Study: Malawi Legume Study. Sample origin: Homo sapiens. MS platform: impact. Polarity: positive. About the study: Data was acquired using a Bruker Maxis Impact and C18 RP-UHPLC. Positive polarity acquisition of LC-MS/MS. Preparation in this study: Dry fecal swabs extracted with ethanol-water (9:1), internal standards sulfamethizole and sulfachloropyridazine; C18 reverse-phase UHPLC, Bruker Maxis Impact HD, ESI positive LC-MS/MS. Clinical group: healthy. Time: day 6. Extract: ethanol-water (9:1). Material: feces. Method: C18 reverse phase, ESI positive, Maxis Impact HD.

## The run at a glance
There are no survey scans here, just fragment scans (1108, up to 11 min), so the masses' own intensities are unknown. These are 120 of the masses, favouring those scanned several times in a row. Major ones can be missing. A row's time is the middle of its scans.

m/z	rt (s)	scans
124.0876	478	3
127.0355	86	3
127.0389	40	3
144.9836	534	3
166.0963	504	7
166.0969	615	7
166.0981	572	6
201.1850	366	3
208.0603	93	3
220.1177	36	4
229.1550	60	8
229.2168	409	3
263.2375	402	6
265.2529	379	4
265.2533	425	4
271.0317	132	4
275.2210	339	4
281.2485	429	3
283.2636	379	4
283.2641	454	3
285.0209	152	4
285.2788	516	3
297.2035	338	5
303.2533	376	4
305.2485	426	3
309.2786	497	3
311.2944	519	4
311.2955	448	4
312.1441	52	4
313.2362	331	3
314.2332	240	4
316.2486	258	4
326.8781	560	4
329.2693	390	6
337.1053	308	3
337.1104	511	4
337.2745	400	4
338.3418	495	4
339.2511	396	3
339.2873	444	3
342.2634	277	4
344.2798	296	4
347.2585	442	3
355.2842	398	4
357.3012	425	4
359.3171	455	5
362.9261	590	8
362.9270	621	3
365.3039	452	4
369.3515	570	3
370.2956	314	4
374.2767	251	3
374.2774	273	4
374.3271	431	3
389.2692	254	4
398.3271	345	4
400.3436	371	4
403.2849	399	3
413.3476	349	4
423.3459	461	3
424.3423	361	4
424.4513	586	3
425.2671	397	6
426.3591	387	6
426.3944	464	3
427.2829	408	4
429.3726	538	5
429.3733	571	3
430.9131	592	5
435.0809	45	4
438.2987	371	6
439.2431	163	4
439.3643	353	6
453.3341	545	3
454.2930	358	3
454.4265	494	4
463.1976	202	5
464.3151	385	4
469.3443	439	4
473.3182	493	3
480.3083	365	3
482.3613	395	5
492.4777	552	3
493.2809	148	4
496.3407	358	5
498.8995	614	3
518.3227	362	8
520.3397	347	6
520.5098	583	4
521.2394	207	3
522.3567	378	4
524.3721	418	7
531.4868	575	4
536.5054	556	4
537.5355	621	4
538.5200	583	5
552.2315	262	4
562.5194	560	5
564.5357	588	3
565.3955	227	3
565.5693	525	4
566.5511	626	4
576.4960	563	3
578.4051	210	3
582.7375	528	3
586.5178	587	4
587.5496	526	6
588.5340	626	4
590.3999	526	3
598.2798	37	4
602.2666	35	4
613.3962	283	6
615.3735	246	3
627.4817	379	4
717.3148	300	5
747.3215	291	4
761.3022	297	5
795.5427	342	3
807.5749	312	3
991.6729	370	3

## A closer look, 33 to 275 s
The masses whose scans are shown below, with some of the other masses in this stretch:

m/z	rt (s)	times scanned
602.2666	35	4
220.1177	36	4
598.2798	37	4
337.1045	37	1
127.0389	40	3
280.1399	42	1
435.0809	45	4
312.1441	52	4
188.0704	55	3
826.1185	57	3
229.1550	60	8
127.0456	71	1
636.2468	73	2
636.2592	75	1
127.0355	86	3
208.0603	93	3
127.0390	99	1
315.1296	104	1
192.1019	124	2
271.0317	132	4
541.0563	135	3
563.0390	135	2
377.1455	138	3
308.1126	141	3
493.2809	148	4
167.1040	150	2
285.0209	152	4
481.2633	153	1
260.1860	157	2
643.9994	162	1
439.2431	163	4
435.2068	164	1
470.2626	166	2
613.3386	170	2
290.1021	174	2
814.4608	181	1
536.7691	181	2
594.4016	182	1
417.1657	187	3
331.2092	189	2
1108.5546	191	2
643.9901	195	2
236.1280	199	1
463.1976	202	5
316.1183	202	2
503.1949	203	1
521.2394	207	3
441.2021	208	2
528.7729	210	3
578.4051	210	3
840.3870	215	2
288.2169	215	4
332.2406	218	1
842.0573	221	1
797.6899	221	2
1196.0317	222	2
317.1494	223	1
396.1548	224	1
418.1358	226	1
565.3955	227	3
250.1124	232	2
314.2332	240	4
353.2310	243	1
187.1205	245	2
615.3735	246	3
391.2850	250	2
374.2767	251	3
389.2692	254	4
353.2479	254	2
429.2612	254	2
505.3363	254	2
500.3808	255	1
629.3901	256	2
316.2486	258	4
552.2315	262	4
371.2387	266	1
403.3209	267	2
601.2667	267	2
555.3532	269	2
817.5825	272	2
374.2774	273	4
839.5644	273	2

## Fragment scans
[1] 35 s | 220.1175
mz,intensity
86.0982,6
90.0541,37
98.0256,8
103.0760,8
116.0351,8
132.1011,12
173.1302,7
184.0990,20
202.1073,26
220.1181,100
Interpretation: Ion C9H18NO5+, likely [M+H]+ of C9H17NO5; structure open.

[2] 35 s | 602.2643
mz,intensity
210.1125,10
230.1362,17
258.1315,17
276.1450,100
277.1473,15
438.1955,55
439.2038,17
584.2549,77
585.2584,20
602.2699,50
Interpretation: Ion C24H44NO16+, likely [M+H]+ of C24H43NO16; structure open. Confidence 0.93.
Annotated peaks: m/z 602.2699 C24H44NO16+ (precursor); m/z 584.2549 C24H42NO15+ (loss of H2O); m/z 438.1955 C18H32NO11+; m/z 276.1450 C12H22NO6+; m/z 210.1125 C11H16NO3+

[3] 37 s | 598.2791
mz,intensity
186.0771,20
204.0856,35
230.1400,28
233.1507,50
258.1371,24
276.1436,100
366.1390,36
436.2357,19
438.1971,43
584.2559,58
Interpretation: Ion C24H44N3O14+, likely [M+H]+ of C24H43N3O14; structure open. A better scan would help confirm this. Confidence 0.83.
Annotated peaks: m/z 438.1971 C18H32NO11+; m/z 366.1390 C14H24NO10+; m/z 276.1436 C12H22NO6+; m/z 258.1371 C15H18N2O2+•; m/z 233.1507 C10H21N2O4+; m/z 230.1400 C14H18N2O+•; m/z 204.0856 C8H14NO5+; m/z 186.0771 C8H12NO4+
Structure candidates for C24H43N3O14 [M+H]+, most likely first: CCC(C)C(NC(=O)C(N)C(C)OC1OC(CO)C(O)C(OC2OC(CO)C(O)C(O)C2O)C1NC(C)=O)C(=O)O (in silico) 0.09; CC(=O)NC1C(OC(C)C(N)C(=O)NC(CC(C)C)C(=O)O)OC(CO)C(O)C1OC1OC(CO)C(O)C(O)C1O (in silico) 0.03; something else 0.88

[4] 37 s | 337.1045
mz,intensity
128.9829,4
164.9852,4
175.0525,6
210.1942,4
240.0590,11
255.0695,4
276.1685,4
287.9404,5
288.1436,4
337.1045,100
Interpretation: Tentative composition C18H18NaO5+. This ion alone may not settle the call.

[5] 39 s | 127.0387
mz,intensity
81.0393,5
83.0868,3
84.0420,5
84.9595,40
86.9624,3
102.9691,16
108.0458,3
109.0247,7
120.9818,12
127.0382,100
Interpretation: Likely inorganic or metal-containing ion. Confidence 0.80.

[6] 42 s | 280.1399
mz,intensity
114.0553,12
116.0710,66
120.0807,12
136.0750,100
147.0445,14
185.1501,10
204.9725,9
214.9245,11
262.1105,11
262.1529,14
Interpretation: By mass alone: 116.0710 C5H10NO2+, 114.0553 C5H8NO2+. Ranked ion formulas (unconfirmed): C11H22NO7+, score 0.38. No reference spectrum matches.

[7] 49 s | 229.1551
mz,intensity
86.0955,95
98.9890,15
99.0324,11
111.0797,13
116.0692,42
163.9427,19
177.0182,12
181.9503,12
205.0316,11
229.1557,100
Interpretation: Tentative composition C11H21N2O3+.

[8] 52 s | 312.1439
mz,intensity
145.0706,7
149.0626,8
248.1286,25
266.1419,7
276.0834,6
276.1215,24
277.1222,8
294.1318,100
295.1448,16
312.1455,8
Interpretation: Tentative composition C15H22NO6+. A better scan would help confirm this. Confidence 0.84.
Annotated peaks: m/z 312.1455 C15H22NO6+ (precursor); m/z 294.1318 C15H20NO5+ (loss of H2O); m/z 276.1215 C15H18NO4+ (loss of 2 H2O); m/z 248.1286 C14H18NO3+ (loss of CH2O2 + H2O)

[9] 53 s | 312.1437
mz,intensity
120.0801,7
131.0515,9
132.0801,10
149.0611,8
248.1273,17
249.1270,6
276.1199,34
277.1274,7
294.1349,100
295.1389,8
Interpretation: Ion C15H22NO6+, likely [M+H]+ of C15H21NO6; structure open. A better scan would help confirm this. Confidence 0.73.
Annotated peaks: m/z 294.1349 C15H20NO5+ (loss of H2O); m/z 248.1273 C14H18NO3+ (loss of CH2O2 + H2O); m/z 132.0801 C9H10N+; m/z 120.0801 C8H10N+

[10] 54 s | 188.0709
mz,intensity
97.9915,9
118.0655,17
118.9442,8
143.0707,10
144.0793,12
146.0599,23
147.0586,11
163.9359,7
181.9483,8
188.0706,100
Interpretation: Ion formula C11H10NO2+; adduct and structure open.

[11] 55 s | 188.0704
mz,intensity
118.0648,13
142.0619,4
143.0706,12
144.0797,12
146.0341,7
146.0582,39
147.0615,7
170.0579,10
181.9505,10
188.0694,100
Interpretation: Ion formula C11H10NO2+; adduct and structure open.

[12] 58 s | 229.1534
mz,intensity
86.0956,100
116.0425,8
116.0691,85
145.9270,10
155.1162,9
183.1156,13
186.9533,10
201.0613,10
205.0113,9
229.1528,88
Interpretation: Ion formula C11H21N2O3+; adduct and structure open. A better scan would help confirm this.

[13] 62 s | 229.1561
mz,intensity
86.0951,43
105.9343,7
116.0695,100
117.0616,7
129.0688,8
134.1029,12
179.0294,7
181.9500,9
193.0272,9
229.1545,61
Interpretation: Ion C11H21N2O3+, likely [M+H]+ of C11H20N2O3; structure open. Confidence 0.90. Likely class: Carboxylic acids and derivatives. A better scan would help confirm this.
Annotated peaks: m/z 229.1545 C11H21N2O3+ (precursor); m/z 129.0688 C10H9+; m/z 116.0695 C5H10NO2+
Structure candidates for C11H20N2O3 [M+H]+, most likely first: Leucylproline, CC(C)CC(N)C(=O)N1CCCC1C(=O)O 0.29; H-Ile-Pro-OH, CCC(C)C(N)C(=O)N1CCCC1C(=O)O 0.12; something else 0.59

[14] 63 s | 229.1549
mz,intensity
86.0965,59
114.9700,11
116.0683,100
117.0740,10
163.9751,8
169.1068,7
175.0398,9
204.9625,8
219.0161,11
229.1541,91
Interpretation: Ion C11H21N2O3+, likely [M+H]+ of C11H20N2O3; structure open.

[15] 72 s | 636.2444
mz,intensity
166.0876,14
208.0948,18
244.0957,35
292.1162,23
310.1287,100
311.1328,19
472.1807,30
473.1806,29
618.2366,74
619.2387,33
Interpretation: Ion C32H40F2NO8S+; neutral C32H39F2NO8S, RDBE 13; structure open.
Annotated peaks: m/z 618.2366 C32H38F2NO7S+ (loss of H2O); m/z 166.0876 C6H13FNO3+

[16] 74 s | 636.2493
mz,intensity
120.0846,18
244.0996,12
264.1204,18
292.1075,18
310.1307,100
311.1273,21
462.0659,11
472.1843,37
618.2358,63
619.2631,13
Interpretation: Neutral losses: H2O to 618.2358. No confident formula. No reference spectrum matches.

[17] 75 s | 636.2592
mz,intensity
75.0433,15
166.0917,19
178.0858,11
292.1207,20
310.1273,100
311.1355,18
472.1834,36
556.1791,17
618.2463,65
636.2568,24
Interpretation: Neutral losses: H2O to 618.2463. By mass alone: 75.0433 C3H7O2+. No confident formula. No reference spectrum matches.

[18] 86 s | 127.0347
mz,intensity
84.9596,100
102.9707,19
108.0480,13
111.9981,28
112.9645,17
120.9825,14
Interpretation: Likely inorganic or metal-containing ion. Confidence 0.80.

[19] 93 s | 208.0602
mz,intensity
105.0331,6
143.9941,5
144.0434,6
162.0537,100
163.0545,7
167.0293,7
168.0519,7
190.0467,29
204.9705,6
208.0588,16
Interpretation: Ion C10H10NO4+, likely [M+H]+ of C10H9NO4; structure open. A better scan would help confirm this. Confidence 0.92.
Annotated peaks: m/z 208.0588 C10H10NO4+ (precursor); m/z 162.0537 C9H8NO2+ (loss of CH2O2); m/z 144.0434 C9H6NO+ (loss of CH2O2 + H2O); m/z 105.0331 C7H5O+

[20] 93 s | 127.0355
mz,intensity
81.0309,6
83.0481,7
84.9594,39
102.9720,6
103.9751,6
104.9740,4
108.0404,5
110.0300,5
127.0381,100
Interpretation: Likely inorganic or metal-containing ion. A better scan would help confirm this. Confidence 0.65.

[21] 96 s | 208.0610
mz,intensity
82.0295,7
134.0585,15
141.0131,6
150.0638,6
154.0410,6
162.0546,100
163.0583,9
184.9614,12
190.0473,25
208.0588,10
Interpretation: Ion C10H10NO4+, likely [M+H]+ of C10H9NO4; structure open. A better scan would help confirm this. Confidence 0.92.
Annotated peaks: m/z 208.0588 C10H10NO4+ (precursor); m/z 162.0546 C9H8NO2+ (loss of CH2O2); m/z 82.0295 C4H4NO+

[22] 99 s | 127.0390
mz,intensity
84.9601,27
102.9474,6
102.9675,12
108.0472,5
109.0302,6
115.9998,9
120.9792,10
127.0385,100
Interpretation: Likely inorganic or metal-containing ion. Confidence 0.80.

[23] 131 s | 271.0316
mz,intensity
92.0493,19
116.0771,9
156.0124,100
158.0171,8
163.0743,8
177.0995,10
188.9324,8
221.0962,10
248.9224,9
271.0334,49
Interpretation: Ion formula C9H11N4O2S2+; adduct and structure open.

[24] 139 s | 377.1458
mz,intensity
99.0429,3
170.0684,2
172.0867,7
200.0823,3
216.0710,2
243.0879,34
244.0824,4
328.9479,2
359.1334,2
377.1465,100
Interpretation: [M+H]+ of C17H20N4O6; best candidate, uncertain: Riboflavin, Cc1cc2nc3c(=O)[nH]c(=O)nc-3n(CC(O)C(O)C(O)CO)c2cc1C. Confidence 0.69. Likely class: Pteridines and derivatives.
Annotated peaks: m/z 377.1465 C17H21N4O6+ (precursor); m/z 359.1334 C17H19N4O5+ (loss of H2O); m/z 244.0824 C10H14NO6+; m/z 243.0879 C12H11N4O2+; m/z 200.0823 C11H10N3O+; m/z 172.0867 C10H10N3+
Structure candidates for C17H20N4O6 [M+H]+, most likely first: Riboflavin, Cc1cc2nc3c(=O)[nH]c(=O)nc-3n(CC(O)C(O)C(O)CO)c2cc1C 0.69; Cc1cc2nc(-c3nnco3)c(=O)n(CC(O)C(O)C(O)CO)c2cc1C 0.13; Cc1cc2nc3[nH]c(=O)n(CC(O)C(O)C(O)CO)c(=O)c3nc2cc1C 0.05; something else 0.13

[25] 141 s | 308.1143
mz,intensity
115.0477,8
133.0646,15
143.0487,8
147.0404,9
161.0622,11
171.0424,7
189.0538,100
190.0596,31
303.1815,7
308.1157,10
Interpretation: Tentative composition C15H18NO6+. A better scan would help confirm this. Confidence 0.79.
Annotated peaks: m/z 308.1157 C15H18NO6+ (precursor); m/z 189.0538 C11H9O3+; m/z 143.0487 C10H7O+; m/z 133.0646 C9H9O+

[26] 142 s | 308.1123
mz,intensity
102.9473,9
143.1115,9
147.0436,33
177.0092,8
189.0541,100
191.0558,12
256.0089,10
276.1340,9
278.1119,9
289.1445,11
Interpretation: Tentative composition C15H18NO6+. A better scan would help confirm this. Confidence 0.79.
Annotated peaks: m/z 189.0541 C11H9O3+; m/z 147.0436 C9H7O2+

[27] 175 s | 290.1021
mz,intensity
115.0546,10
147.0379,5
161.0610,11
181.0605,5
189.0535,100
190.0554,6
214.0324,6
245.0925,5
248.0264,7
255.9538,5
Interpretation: Ion formula C15H16NO5+; adduct and structure open. Confidence 0.96.
Annotated peaks: m/z 189.0535 C11H9O3+; m/z 115.0546 C9H7+

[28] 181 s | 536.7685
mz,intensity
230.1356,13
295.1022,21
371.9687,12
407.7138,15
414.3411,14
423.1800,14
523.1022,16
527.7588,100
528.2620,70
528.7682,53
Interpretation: No confident formula. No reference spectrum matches.

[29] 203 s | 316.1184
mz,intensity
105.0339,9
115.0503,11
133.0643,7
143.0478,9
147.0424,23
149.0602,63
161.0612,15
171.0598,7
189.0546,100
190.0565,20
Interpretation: Ion formula C17H18NO5+; adduct and structure open. Confidence 0.97.
Annotated peaks: m/z 189.0546 C11H9O3+; m/z 149.0602 C9H9O2+; m/z 133.0643 C9H9O+; m/z 105.0339 C7H5O+

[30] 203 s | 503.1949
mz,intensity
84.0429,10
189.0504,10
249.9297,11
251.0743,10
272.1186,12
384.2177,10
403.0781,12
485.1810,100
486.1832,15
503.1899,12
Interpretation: Neutral losses: H2O to 485.1810. No confident formula. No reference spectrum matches.

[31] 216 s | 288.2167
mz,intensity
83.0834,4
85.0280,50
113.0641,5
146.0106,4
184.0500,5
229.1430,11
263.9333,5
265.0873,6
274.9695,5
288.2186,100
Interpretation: Ion formula C15H30NO4+; adduct and structure open. Confidence 0.99. Likely class: Fatty Acyls.
Annotated peaks: m/z 288.2186 C15H30NO4+ (precursor); m/z 229.1430 C12H21O4+ (loss of C3H9N); m/z 85.0280 C4H5O2+

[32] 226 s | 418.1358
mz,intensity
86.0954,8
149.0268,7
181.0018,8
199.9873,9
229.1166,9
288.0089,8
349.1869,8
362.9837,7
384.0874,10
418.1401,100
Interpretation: Tentative composition C21H21N3NaO5+. This ion alone may not settle the call.

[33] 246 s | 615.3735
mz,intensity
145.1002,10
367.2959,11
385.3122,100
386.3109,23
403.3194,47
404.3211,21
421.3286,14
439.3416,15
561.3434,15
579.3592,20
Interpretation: Ion C32H55O11+, likely [M+H]+ of C32H54O11; structure open. Confidence 0.94. Likely class: Steroids and steroid derivatives.
Annotated peaks: m/z 561.3434 C32H49O8+ (loss of 3 H2O); m/z 439.3416 C26H47O5+; m/z 421.3286 C26H45O4+; m/z 403.3194 C26H43O3+; m/z 385.3122 C26H41O2+; m/z 145.1002 C11H13+

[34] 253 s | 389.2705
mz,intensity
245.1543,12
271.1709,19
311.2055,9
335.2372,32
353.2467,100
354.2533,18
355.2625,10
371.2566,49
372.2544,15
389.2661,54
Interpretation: Ion formula C24H37O4+; adduct and structure open. Confidence 1.00. Likely class: Steroids and steroid derivatives.
Annotated peaks: m/z 389.2661 C24H37O4+ (precursor); m/z 371.2566 C24H35O3+ (loss of H2O); m/z 354.2533 C24H34O2+•; m/z 353.2467 C24H33O2+ (loss of 2 H2O); m/z 335.2372 C24H31O+ (loss of 3 H2O); m/z 245.1543 C16H21O2+

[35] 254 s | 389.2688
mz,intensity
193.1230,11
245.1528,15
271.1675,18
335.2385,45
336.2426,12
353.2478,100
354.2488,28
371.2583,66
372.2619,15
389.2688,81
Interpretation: Ion formula C24H37O4+; adduct and structure open. Confidence 1.00. Likely class: Steroids and steroid derivatives.
Annotated peaks: m/z 389.2688 C24H37O4+ (precursor); m/z 371.2583 C24H35O3+ (loss of H2O); m/z 353.2478 C24H33O2+ (loss of 2 H2O); m/z 335.2385 C24H31O+ (loss of 3 H2O); m/z 271.1675 C18H23O2+; m/z 245.1528 C16H21O2+; m/z 193.1230 C12H17O2+

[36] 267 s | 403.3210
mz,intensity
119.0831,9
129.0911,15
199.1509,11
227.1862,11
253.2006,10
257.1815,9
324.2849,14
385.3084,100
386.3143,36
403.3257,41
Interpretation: Ion formula C26H43O3+; adduct and structure open. Confidence 0.98.
Annotated peaks: m/z 385.3084 C26H41O2+ (loss of H2O); m/z 129.0911 C7H13O2+

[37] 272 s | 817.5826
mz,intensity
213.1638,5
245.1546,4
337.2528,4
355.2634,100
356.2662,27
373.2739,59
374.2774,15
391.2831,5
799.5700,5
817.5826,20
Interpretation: Ion formula C48H81O10+; adduct and structure open. Confidence 1.00. Likely class: Steroids and steroid derivatives.
Annotated peaks: m/z 817.5826 C48H81O10+ (precursor); m/z 799.5700 C48H79O9+ (loss of H2O); m/z 391.2831 C24H39O4+; m/z 373.2739 C24H37O3+; m/z 355.2634 C24H35O2+; m/z 213.1638 C16H21+

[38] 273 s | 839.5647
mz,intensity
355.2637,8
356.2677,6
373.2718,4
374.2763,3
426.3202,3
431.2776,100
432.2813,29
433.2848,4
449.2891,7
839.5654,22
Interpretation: Ion formula C48H80NaO10+; adduct and structure open. Confidence 1.00. Likely class: Steroids and steroid derivatives.
Annotated peaks: m/z 839.5654 C48H80NaO10+ (precursor); m/z 355.2637 C24H35O2+

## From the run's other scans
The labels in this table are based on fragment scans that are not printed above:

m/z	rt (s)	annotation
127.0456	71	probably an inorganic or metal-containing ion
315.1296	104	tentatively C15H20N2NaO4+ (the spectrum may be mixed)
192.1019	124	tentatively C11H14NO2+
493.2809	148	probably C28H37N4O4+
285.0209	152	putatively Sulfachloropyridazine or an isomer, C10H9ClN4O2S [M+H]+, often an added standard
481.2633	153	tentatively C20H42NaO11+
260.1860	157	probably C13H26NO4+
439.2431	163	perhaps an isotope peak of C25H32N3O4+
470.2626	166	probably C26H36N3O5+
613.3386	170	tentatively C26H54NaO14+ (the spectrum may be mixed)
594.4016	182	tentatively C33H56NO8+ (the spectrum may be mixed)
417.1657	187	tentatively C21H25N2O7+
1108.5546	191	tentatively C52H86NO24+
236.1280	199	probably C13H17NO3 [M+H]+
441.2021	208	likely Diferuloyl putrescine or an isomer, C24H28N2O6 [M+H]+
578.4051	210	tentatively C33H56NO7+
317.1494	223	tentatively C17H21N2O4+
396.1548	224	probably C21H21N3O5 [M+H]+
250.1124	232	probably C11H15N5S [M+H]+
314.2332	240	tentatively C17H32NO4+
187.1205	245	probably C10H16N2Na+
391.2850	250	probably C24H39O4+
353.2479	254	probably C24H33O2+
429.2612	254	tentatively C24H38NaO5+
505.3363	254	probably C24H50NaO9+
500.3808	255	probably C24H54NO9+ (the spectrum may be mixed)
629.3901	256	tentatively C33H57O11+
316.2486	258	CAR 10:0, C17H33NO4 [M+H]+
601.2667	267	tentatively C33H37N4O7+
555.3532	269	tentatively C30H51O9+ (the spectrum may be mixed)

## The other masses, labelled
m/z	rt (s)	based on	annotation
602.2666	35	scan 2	probably C24H43NO16 [M+H]+
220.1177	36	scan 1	probably C9H17NO5 [M+H]+
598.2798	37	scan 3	probably C24H43N3O14 [M+H]+
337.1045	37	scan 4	tentatively C18H18NaO5+
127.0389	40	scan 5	probably an inorganic or metal-containing ion
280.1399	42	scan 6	unknown
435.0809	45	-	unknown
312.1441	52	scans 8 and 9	probably C15H21NO6 [M+H]+
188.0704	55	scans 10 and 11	probably C11H10NO2+
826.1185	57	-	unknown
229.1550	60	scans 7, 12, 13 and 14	probably C11H20N2O3 [M+H]+
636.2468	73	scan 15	C32H40F2NO8S+
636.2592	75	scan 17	unknown
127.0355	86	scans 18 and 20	probably an inorganic or metal-containing ion
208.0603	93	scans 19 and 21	probably C10H9NO4 [M+H]+
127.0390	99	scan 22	probably an inorganic or metal-containing ion
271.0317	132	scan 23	probably C9H11N4O2S2+
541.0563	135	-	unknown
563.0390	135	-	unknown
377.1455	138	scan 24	tentatively Riboflavin, C17H20N4O6 [M+H]+
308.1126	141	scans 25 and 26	tentatively C15H18NO6+
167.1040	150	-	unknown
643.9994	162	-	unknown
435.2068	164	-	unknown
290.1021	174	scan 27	C15H16NO5+
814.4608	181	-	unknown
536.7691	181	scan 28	unknown
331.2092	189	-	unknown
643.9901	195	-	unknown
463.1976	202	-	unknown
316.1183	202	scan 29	C17H18NO5+
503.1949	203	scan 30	unknown
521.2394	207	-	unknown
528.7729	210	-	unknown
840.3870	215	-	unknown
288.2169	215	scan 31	C15H30NO4+
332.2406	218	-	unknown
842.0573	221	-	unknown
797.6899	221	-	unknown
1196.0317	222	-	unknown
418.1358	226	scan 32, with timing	probably [M+Na]+ of the molecule that gives 396.1548 (C21H21N3O5)
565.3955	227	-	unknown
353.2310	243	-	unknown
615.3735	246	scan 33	probably C32H54O11 [M+H]+
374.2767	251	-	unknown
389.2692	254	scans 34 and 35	C24H37O4+
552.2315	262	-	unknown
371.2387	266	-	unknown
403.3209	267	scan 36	C26H43O3+
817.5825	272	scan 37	C48H81O10+
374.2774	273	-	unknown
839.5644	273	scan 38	C48H80NaO10+

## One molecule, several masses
- At 224 s, 2 masses probably come from one molecule, C21H21N3O5: 396.1548 [M+H]+ and 418.1358 [M+Na]+.